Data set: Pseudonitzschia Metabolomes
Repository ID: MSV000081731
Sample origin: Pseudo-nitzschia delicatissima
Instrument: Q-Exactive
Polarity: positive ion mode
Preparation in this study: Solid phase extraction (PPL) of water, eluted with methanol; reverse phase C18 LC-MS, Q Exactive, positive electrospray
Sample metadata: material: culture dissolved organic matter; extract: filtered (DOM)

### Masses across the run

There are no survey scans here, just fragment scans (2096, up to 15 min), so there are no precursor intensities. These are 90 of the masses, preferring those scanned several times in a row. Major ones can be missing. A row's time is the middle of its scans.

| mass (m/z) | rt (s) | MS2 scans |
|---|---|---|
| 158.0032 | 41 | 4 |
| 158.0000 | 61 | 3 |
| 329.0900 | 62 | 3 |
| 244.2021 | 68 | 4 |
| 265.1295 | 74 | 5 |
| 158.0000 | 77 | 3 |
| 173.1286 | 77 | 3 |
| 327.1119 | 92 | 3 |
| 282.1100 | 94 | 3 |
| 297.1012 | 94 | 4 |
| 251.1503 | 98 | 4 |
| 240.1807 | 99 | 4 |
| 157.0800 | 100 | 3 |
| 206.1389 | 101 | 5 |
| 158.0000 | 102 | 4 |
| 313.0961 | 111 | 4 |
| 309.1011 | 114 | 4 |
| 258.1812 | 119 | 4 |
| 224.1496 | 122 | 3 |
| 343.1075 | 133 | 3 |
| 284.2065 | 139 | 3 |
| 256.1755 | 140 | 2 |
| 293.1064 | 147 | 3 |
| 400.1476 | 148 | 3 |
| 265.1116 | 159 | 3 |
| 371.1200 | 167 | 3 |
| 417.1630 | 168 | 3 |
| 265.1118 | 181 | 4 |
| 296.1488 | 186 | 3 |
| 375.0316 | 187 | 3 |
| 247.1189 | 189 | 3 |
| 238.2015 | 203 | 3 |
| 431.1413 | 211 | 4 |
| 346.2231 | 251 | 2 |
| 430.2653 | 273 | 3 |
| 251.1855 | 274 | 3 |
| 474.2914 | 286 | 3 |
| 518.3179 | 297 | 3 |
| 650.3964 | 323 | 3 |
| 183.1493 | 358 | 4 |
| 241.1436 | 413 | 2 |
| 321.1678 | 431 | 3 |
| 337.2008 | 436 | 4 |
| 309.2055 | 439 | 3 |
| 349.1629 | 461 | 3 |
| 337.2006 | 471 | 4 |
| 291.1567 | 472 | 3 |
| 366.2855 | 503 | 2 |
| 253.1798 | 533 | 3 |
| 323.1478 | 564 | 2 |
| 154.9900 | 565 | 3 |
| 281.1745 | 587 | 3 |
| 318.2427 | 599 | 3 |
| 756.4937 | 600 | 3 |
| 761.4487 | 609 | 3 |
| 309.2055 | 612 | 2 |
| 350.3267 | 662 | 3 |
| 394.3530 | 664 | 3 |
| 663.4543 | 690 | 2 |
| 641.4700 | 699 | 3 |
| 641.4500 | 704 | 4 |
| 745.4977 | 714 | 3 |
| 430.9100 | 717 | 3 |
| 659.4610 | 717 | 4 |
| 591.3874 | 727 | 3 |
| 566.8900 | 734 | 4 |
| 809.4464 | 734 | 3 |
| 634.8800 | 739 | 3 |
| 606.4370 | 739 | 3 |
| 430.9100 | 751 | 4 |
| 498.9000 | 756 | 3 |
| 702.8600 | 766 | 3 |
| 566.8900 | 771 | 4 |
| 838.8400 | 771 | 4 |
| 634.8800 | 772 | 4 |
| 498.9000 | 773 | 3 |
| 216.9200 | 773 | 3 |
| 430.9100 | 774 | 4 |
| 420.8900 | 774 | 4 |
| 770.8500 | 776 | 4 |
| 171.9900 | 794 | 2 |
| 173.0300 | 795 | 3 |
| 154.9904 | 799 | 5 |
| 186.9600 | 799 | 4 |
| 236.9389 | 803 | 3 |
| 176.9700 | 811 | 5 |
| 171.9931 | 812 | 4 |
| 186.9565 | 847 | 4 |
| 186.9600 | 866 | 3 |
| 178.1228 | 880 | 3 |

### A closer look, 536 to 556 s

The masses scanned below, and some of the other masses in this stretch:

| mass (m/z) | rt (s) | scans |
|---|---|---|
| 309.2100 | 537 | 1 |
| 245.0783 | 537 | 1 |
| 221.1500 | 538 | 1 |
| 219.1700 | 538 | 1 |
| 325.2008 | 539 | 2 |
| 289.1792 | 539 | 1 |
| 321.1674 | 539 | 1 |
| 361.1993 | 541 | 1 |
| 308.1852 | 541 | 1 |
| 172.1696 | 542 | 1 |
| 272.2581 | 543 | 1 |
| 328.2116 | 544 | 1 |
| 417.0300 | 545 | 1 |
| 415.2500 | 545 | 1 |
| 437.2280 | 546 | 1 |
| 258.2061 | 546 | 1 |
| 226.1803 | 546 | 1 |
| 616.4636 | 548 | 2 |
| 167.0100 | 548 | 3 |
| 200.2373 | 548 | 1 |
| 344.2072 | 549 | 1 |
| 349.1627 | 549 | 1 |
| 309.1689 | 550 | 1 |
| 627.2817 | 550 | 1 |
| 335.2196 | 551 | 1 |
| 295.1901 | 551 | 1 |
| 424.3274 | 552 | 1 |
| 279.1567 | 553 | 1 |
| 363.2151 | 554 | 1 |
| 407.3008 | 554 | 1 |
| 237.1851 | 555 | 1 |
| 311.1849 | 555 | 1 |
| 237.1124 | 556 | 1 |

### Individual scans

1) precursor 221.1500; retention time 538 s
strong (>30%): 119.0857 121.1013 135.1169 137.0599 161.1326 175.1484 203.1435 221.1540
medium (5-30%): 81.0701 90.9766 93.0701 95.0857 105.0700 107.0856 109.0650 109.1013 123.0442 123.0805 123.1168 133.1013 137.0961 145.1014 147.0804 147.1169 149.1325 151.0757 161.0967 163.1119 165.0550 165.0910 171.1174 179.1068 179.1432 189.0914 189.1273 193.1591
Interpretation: Small ions: 123.1168 C9H15+, 109.1013 C8H13+, 95.0857 C7H11+, 81.0701 C6H9+. No formula scored well. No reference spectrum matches.

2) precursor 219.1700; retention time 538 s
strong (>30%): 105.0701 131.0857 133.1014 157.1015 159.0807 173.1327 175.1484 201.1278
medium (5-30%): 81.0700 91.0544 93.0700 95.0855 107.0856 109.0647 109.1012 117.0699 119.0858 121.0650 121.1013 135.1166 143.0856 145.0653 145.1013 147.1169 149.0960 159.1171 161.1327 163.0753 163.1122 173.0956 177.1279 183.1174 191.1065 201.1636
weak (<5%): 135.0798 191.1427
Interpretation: Small ions: 109.1012 C8H13+, 95.0855 C7H11+. No formula scored well. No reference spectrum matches.

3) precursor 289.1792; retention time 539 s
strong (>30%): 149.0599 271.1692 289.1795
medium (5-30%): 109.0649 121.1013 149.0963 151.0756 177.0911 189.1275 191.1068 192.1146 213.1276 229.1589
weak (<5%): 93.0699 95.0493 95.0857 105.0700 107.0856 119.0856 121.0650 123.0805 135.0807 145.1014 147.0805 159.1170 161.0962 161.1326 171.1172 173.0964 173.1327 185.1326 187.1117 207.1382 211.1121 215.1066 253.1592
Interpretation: Composition C18H25O3+; not identified further.
Peaks:
93.0699 C7H9+
107.0856 C8H11+
109.0649 C7H9O+
121.0650 C8H9O+
121.1013 C9H13+
147.0805 C10H11O+
149.0599 C9H9O2+
149.0963 C10H13O+
151.0756 C9H11O2+
173.0964 C12H13O+
177.0911 C11H13O2+
187.1117 C13H15O+
189.1275 C13H17O+
191.1068 C12H15O2+
213.1276 C15H17O+
229.1589 C16H21O+
271.1692 C18H23O2+
289.1795 C18H25O3+ (precursor)

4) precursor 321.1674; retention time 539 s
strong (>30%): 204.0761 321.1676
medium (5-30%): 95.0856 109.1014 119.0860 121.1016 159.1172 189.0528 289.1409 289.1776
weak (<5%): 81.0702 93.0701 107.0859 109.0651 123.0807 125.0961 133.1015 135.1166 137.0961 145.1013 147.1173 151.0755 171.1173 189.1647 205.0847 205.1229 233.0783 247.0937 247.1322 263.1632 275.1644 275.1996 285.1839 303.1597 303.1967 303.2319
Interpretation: Ion C16H26NaO5+, likely [M+Na]+ of C16H26O5; structure open.
Peaks:
81.0702 C6H9+
93.0701 C7H9+
95.0856 C7H11+
107.0859 C8H11+
109.0651 C7H9O+
109.1014 C8H13+
119.0860 C9H11+
121.1016 C9H13+
123.0807 C8H11O+
125.0961 C8H13O+
133.1015 C10H13+
135.1166 C10H15+
137.0961 C9H13O+
145.1013 C11H13+
147.1173 C11H15+
151.0755 C9H11O2+
159.1172 C12H15+
171.1173 C13H15+
189.0528 C9H10NaO3+
189.1647 C14H21+
204.0761 C10H13NaO3+•
205.0847 C10H14NaO3+
205.1229 C13H17O2+
233.0783 C11H14NaO4+
247.0937 C12H16NaO4+
247.1322 C15H19O3+
289.1409 C15H22NaO4+
321.1676 C16H26NaO5+ (precursor)

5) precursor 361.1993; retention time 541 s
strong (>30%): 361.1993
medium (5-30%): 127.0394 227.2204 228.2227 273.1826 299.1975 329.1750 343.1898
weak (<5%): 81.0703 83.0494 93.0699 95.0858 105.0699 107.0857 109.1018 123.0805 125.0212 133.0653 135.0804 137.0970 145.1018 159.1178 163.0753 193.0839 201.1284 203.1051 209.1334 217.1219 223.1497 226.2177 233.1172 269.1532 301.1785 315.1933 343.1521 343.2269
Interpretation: Best ion formula, uncertain: C19H30NaO5+. A better scan would help confirm this.
Structure candidates for C19H30O5 [M+Na]+, most likely first:
16% idebenone, COC1=C(OC)C(=O)C(CCCCCCCCCCO)=C(C)C1=O
4% Dodecyl gallate, CCCCCCCCCCCCOC(=O)c1cc(O)c(O)c(O)c1
80% something else
Peaks:
81.0703 C6H9+
83.0494 C5H7O+
93.0699 C7H9+
95.0858 C7H11+
105.0699 C8H9+
107.0857 C8H11+
109.1018 C8H13+
123.0805 C8H11O+
125.0212 C4H6NaO3+
127.0394 C6H7O3+
133.0653 C9H9O+
135.0804 C9H11O+
137.0970 C9H13O+
145.1018 C11H13+
159.1178 C12H15+
163.0753 C10H11O2+
193.0839 C9H14NaO3+
201.1284 C14H17O+
203.1051 C11H16NaO2+
209.1334 C16H17+
217.1219 C14H17O2+
233.1172 C14H17O3+
269.1532 C18H21O2+
273.1826 C16H26NaO2+
299.1975 C18H28NaO2+
301.1785 C17H26NaO3+
315.1933 C18H28NaO3+
343.1898 C19H28NaO4+
361.1993 C19H30NaO5+ (precursor)

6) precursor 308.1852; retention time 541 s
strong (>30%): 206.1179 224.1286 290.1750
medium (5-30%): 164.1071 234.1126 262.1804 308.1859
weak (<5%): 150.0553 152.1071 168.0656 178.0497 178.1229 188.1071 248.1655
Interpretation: Ion C17H26NO4+, likely [M+H]+ of C17H25NO4; structure open.
Peaks:
150.0553 C8H8NO2+
164.1071 C10H14NO+
206.1179 C12H16NO2+
224.1286 C12H18NO3+
234.1126 C13H16NO3+
262.1804 C16H24NO2+
290.1750 C17H24NO3+
308.1859 C17H26NO4+ (precursor)

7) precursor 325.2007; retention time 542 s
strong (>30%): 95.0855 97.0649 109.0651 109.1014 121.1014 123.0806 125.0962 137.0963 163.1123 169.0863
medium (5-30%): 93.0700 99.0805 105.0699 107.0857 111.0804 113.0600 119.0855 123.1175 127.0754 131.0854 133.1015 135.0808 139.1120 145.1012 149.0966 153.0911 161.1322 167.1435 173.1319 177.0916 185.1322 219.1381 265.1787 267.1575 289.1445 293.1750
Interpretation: Composition C18H29O5+; not identified further.
Peaks:
93.0700 C7H9+
95.0855 C7H11+
97.0649 C6H9O+
99.0805 C6H11O+
105.0699 C8H9+
107.0857 C8H11+
109.0651 C7H9O+
109.1014 C8H13+
111.0804 C7H11O+
113.0600 C6H9O2+
119.0855 C9H11+
121.1014 C9H13+
123.0806 C8H11O+
123.1175 C9H15+
125.0962 C8H13O+
127.0754 C7H11O2+
131.0854 C10H11+
133.1015 C10H13+
135.0808 C9H11O+
137.0963 C9H13O+
139.1120 C9H15O+
145.1012 C11H13+
149.0966 C10H13O+
153.0911 C9H13O2+
161.1322 C12H17+
163.1123 C11H15O+
167.1435 C11H19O+
169.0863 C9H13O3+
173.1319 C13H17+
177.0916 C11H13O2+
219.1381 C14H19O2+
293.1750 C17H25O4+

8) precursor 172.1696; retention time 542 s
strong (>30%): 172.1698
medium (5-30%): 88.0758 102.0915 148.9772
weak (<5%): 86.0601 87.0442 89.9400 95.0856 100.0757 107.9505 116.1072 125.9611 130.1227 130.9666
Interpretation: Ion C10H22NO+, likely [M+H]+ of C10H21NO; structure open.
Structure candidates for C10H21NO [M+H]+, most likely first:
12% Decanamide, CCCCCCCCCC(N)=O
7% N,N-Dimethyloctanamide, CCCCCCCC(=O)N(C)C
81% something else
Peaks:
88.0758 C4H10NO+
100.0757 C5H10NO+
102.0915 C5H12NO+
116.1072 C6H14NO+
172.1698 C10H22NO+ (precursor)

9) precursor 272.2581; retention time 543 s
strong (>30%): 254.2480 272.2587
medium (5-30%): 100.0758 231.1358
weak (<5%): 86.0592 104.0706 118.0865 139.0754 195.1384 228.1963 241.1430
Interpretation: Ion C16H34NO2+, likely [M+H]+ of C16H33NO2; structure open.
Structure candidates for C16H33NO2 [M+H]+, most likely first:
11% CCCCCCCCCCCCN1CCOC(O)C1 (in silico)
89% something else
Peaks:
86.0592 C4H8NO+
100.0758 C5H10NO+
254.2480 C16H32NO+
272.2587 C16H34NO2+ (precursor)

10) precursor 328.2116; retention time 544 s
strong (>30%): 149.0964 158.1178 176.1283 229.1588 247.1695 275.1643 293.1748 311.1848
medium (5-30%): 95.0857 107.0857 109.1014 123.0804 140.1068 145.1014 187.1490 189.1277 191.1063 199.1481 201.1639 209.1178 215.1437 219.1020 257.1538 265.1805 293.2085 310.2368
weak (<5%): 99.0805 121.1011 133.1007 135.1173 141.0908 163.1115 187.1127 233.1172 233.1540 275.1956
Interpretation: Composition C17H30NO5+; not identified further.
Peaks:
95.0857 C7H11+
107.0857 C8H11+
109.1014 C8H13+
123.0804 C8H11O+
133.1007 C10H13+
135.1173 C10H15+
145.1014 C11H13+
149.0964 C10H13O+
158.1178 C8H16NO2+
163.1115 C11H15O+
176.1283 C8H18NO3+
187.1490 C14H19+
199.1481 C15H19+
201.1639 C15H21+
209.1178 C12H17O3+
215.1437 C15H19O+
229.1588 C16H21O+
233.1172 C14H17O3+
233.1540 C15H21O2+
247.1695 C16H23O2+
257.1538 C17H21O2+
265.1805 C16H25O3+
275.1643 C17H23O3+
293.1748 C17H25O4+
311.1848 C17H27O5+

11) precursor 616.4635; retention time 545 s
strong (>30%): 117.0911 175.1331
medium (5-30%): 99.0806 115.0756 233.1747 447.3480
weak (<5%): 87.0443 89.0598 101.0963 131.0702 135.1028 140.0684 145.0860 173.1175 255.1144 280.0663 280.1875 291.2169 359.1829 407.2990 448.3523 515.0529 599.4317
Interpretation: [M+NH4]+ of C30H62O11: PPG (10), CC(O)COC(C)COC(C)COC(C)COC(C)COC(C)COC(C)COC(C)COC(C)COC(C)CO, or an isomer much like it. Likely class: Organooxygen compounds.
Structure candidates for C30H62O11 [M+NH4]+, most likely first:
48% PPG (10), CC(O)COC(C)COC(C)COC(C)COC(C)COC(C)COC(C)COC(C)COC(C)COC(C)CO
10% CC(O)COC(C)COC(C)COC(C)COC(C)COCC(C)OCC(C)OCC(C)OCC(C)OCC(C)O
42% something else
Peaks:
99.0806 C6H11O+
115.0756 C6H11O2+
117.0911 C6H13O2+
175.1331 C9H19O3+
233.1747 C12H25O4+

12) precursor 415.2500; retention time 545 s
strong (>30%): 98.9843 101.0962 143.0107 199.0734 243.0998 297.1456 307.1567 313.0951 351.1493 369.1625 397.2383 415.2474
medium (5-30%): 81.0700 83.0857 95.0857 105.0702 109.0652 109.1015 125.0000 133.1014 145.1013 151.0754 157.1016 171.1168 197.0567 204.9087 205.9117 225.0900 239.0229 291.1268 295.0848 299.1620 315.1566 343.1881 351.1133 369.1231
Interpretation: Small ions: 171.1168 C13H15+, 157.1016 C12H13+, 145.1013 C11H13+, 133.1014 C10H13+, 109.1015 C8H13+, 109.0652 C7H9O+, 105.0702 C8H9+, 101.0962 C6H13O+, 95.0857 C7H11+, 83.0857 C6H11+, 81.0700 C6H9+. No formula scored well. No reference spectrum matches.

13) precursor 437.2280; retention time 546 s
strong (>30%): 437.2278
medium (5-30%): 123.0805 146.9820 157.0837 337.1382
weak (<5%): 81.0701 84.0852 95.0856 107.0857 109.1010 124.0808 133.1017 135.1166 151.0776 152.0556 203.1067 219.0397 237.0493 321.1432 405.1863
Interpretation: Ion C18H39NaO8P+, likely [M+Na]+ of C18H39O8P; structure open. Likely class: Organic phosphoric acids and derivatives.
Structure candidates for C18H39O8P [M+Na]+, most likely first:
9% bis(2-butoxyethyl) 2-(3-hydroxybutoxy)ethyl phosphate, CCCCOCCOP(=O)(OCCOCCCC)OCCOCCC(C)O
9% bis(2-butoxyethyl) 2-(4-hydroxybutoxy)ethyl phosphate, CCCCOCCOP(=O)(OCCOCCCC)OCCOCCCCO
82% something else
Peaks:
81.0701 C6H9+
95.0856 C7H11+
107.0857 C8H11+
109.1010 C8H13+
123.0805 C8H11O+
133.1017 C10H13+
135.1166 C10H15+
146.9820 C2H5NaO4P+
157.0837 C6H14NaO3+
203.1067 C13H15O2+
219.0397 C6H13NaO5P+
237.0493 C6H15NaO6P+
321.1432 C12H27NaO6P+
337.1382 C12H27NaO7P+
437.2278 C18H39NaO8P+ (precursor)

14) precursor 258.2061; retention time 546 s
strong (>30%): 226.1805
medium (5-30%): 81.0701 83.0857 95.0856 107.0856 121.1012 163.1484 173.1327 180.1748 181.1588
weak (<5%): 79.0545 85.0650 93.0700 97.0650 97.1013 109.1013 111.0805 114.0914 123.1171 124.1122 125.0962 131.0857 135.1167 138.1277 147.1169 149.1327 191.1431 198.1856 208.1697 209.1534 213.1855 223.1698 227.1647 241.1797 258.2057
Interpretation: Composition C14H28NO3+; not identified further. Likely class: Fatty Acyls.
Peaks:
81.0701 C6H9+
83.0857 C6H11+
95.0856 C7H11+
97.1013 C7H13+
107.0856 C8H11+
121.1012 C9H13+
163.1484 C12H19+
173.1327 C13H17+
180.1748 C12H22N+
181.1588 C12H21O+
226.1805 C13H24NO2+
258.2057 C14H28NO3+ (precursor)

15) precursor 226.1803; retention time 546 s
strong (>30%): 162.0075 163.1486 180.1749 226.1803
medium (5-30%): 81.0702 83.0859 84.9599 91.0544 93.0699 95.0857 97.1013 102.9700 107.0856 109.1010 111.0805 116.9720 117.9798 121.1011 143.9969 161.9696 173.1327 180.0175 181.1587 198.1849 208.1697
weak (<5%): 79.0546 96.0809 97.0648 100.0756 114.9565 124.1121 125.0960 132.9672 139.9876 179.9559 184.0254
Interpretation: Best ion formula, uncertain: C13H24NO2+.
Peaks:
79.0546 C6H7+
81.0702 C6H9+
83.0859 C6H11+
91.0544 C7H7+
93.0699 C7H9+
95.0857 C7H11+
96.0809 C6H10N+
97.0648 C6H9O+
97.1013 C7H13+
107.0856 C8H11+
109.1010 C8H13+
111.0805 C7H11O+
121.1011 C9H13+
124.1121 C8H14N+
163.1486 C12H19+
173.1327 C13H17+
180.1749 C12H22N+
181.1587 C12H21O+
198.1849 C12H24NO+
208.1697 C13H22NO+
226.1803 C13H24NO2+ (precursor)

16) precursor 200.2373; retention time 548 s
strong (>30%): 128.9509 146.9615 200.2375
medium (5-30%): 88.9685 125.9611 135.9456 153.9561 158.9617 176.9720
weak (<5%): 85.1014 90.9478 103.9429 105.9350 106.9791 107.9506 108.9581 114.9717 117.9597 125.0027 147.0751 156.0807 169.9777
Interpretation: Best ion formula, uncertain: C13H30N+. The call may need more than this one scan. Much of the strong signal is not assigned to this ion.

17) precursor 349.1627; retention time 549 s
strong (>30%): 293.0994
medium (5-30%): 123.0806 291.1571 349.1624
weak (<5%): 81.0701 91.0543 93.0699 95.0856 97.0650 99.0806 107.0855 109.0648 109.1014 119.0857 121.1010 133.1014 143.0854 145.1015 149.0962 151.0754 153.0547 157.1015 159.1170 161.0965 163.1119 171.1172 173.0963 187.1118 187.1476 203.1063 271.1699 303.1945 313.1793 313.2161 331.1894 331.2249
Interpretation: Ion C17H26NaO6+, likely [M+Na]+ of C17H26O6; structure open. Another ion of the same compound would help confirm this.
Peaks:
121.1010 C9H13+
123.0806 C8H11O+
159.1170 C12H15+
291.1571 C15H24NaO4+
293.0994 C13H18NaO6+
349.1624 C17H26NaO6+ (precursor)

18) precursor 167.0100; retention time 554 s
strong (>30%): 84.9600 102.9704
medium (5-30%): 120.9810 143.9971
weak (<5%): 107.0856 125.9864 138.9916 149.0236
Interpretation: Likely calcium adduct ion: CaC3H8N2O2Na+.

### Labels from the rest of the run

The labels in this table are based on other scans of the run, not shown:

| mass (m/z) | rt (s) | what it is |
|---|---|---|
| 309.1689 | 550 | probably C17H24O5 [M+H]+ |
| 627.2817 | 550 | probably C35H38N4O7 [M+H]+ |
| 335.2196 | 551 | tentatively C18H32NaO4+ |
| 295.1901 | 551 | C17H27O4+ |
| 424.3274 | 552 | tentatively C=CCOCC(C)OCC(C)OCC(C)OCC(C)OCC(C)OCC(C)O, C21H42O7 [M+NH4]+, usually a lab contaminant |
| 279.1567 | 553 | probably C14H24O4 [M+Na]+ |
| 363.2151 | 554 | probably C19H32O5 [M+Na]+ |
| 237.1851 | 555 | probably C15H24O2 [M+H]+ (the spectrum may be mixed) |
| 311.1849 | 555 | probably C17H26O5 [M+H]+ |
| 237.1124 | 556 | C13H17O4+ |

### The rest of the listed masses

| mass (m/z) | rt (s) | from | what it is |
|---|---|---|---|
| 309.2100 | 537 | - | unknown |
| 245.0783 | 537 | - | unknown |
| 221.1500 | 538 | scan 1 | unknown |
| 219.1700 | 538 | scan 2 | unknown |
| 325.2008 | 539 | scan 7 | C18H29O5+ |
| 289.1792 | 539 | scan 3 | C18H25O3+ |
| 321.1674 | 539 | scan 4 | probably C16H26O5 [M+Na]+ |
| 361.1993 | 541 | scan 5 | tentatively C19H30NaO5+ |
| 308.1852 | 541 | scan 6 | probably C17H25NO4 [M+H]+ |
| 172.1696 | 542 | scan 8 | probably C10H21NO [M+H]+ |
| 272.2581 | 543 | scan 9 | probably C16H33NO2 [M+H]+ |
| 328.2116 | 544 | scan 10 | C17H30NO5+ |
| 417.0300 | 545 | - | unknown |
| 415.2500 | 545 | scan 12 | unknown |
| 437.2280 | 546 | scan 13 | probably C18H39O8P [M+Na]+ |
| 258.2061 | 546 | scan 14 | C14H28NO3+ |
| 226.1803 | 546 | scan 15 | tentatively C13H24NO2+ |
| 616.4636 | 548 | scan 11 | PPG (10) or an isomer, C30H62O11 [M+NH4]+, usually a lab contaminant |
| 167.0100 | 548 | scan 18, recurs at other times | probably a calcium adduct ion (perhaps background, or a peak's tail) |
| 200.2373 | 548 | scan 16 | tentatively C13H30N+ (the spectrum may be mixed) |
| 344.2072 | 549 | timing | probably [M+NH4]+ of the molecule that gives 349.1627 (C17H26O6) |
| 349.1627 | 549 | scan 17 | probably C17H26O6 [M+Na]+ |
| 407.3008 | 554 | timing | probably [M+H]+ of the molecule that gives 424.3274 (tentatively C=CCOCC(C)OCC(C)OCC(C)OCC(C)OCC(C)OCC(C)O), usually a lab contaminant |

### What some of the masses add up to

- At 549 s, 2 masses probably come from one molecule, C17H26O6: 349.1627 [M+Na]+ and 344.2072 [M+NH4]+.
- At 552 s, 2 masses probably come from one molecule, tentatively C=CCOCC(C)OCC(C)OCC(C)OCC(C)OCC(C)OCC(C)O (C21H42O7), usually a lab contaminant: 424.3274 [M+NH4]+ and 407.3008 [M+H]+.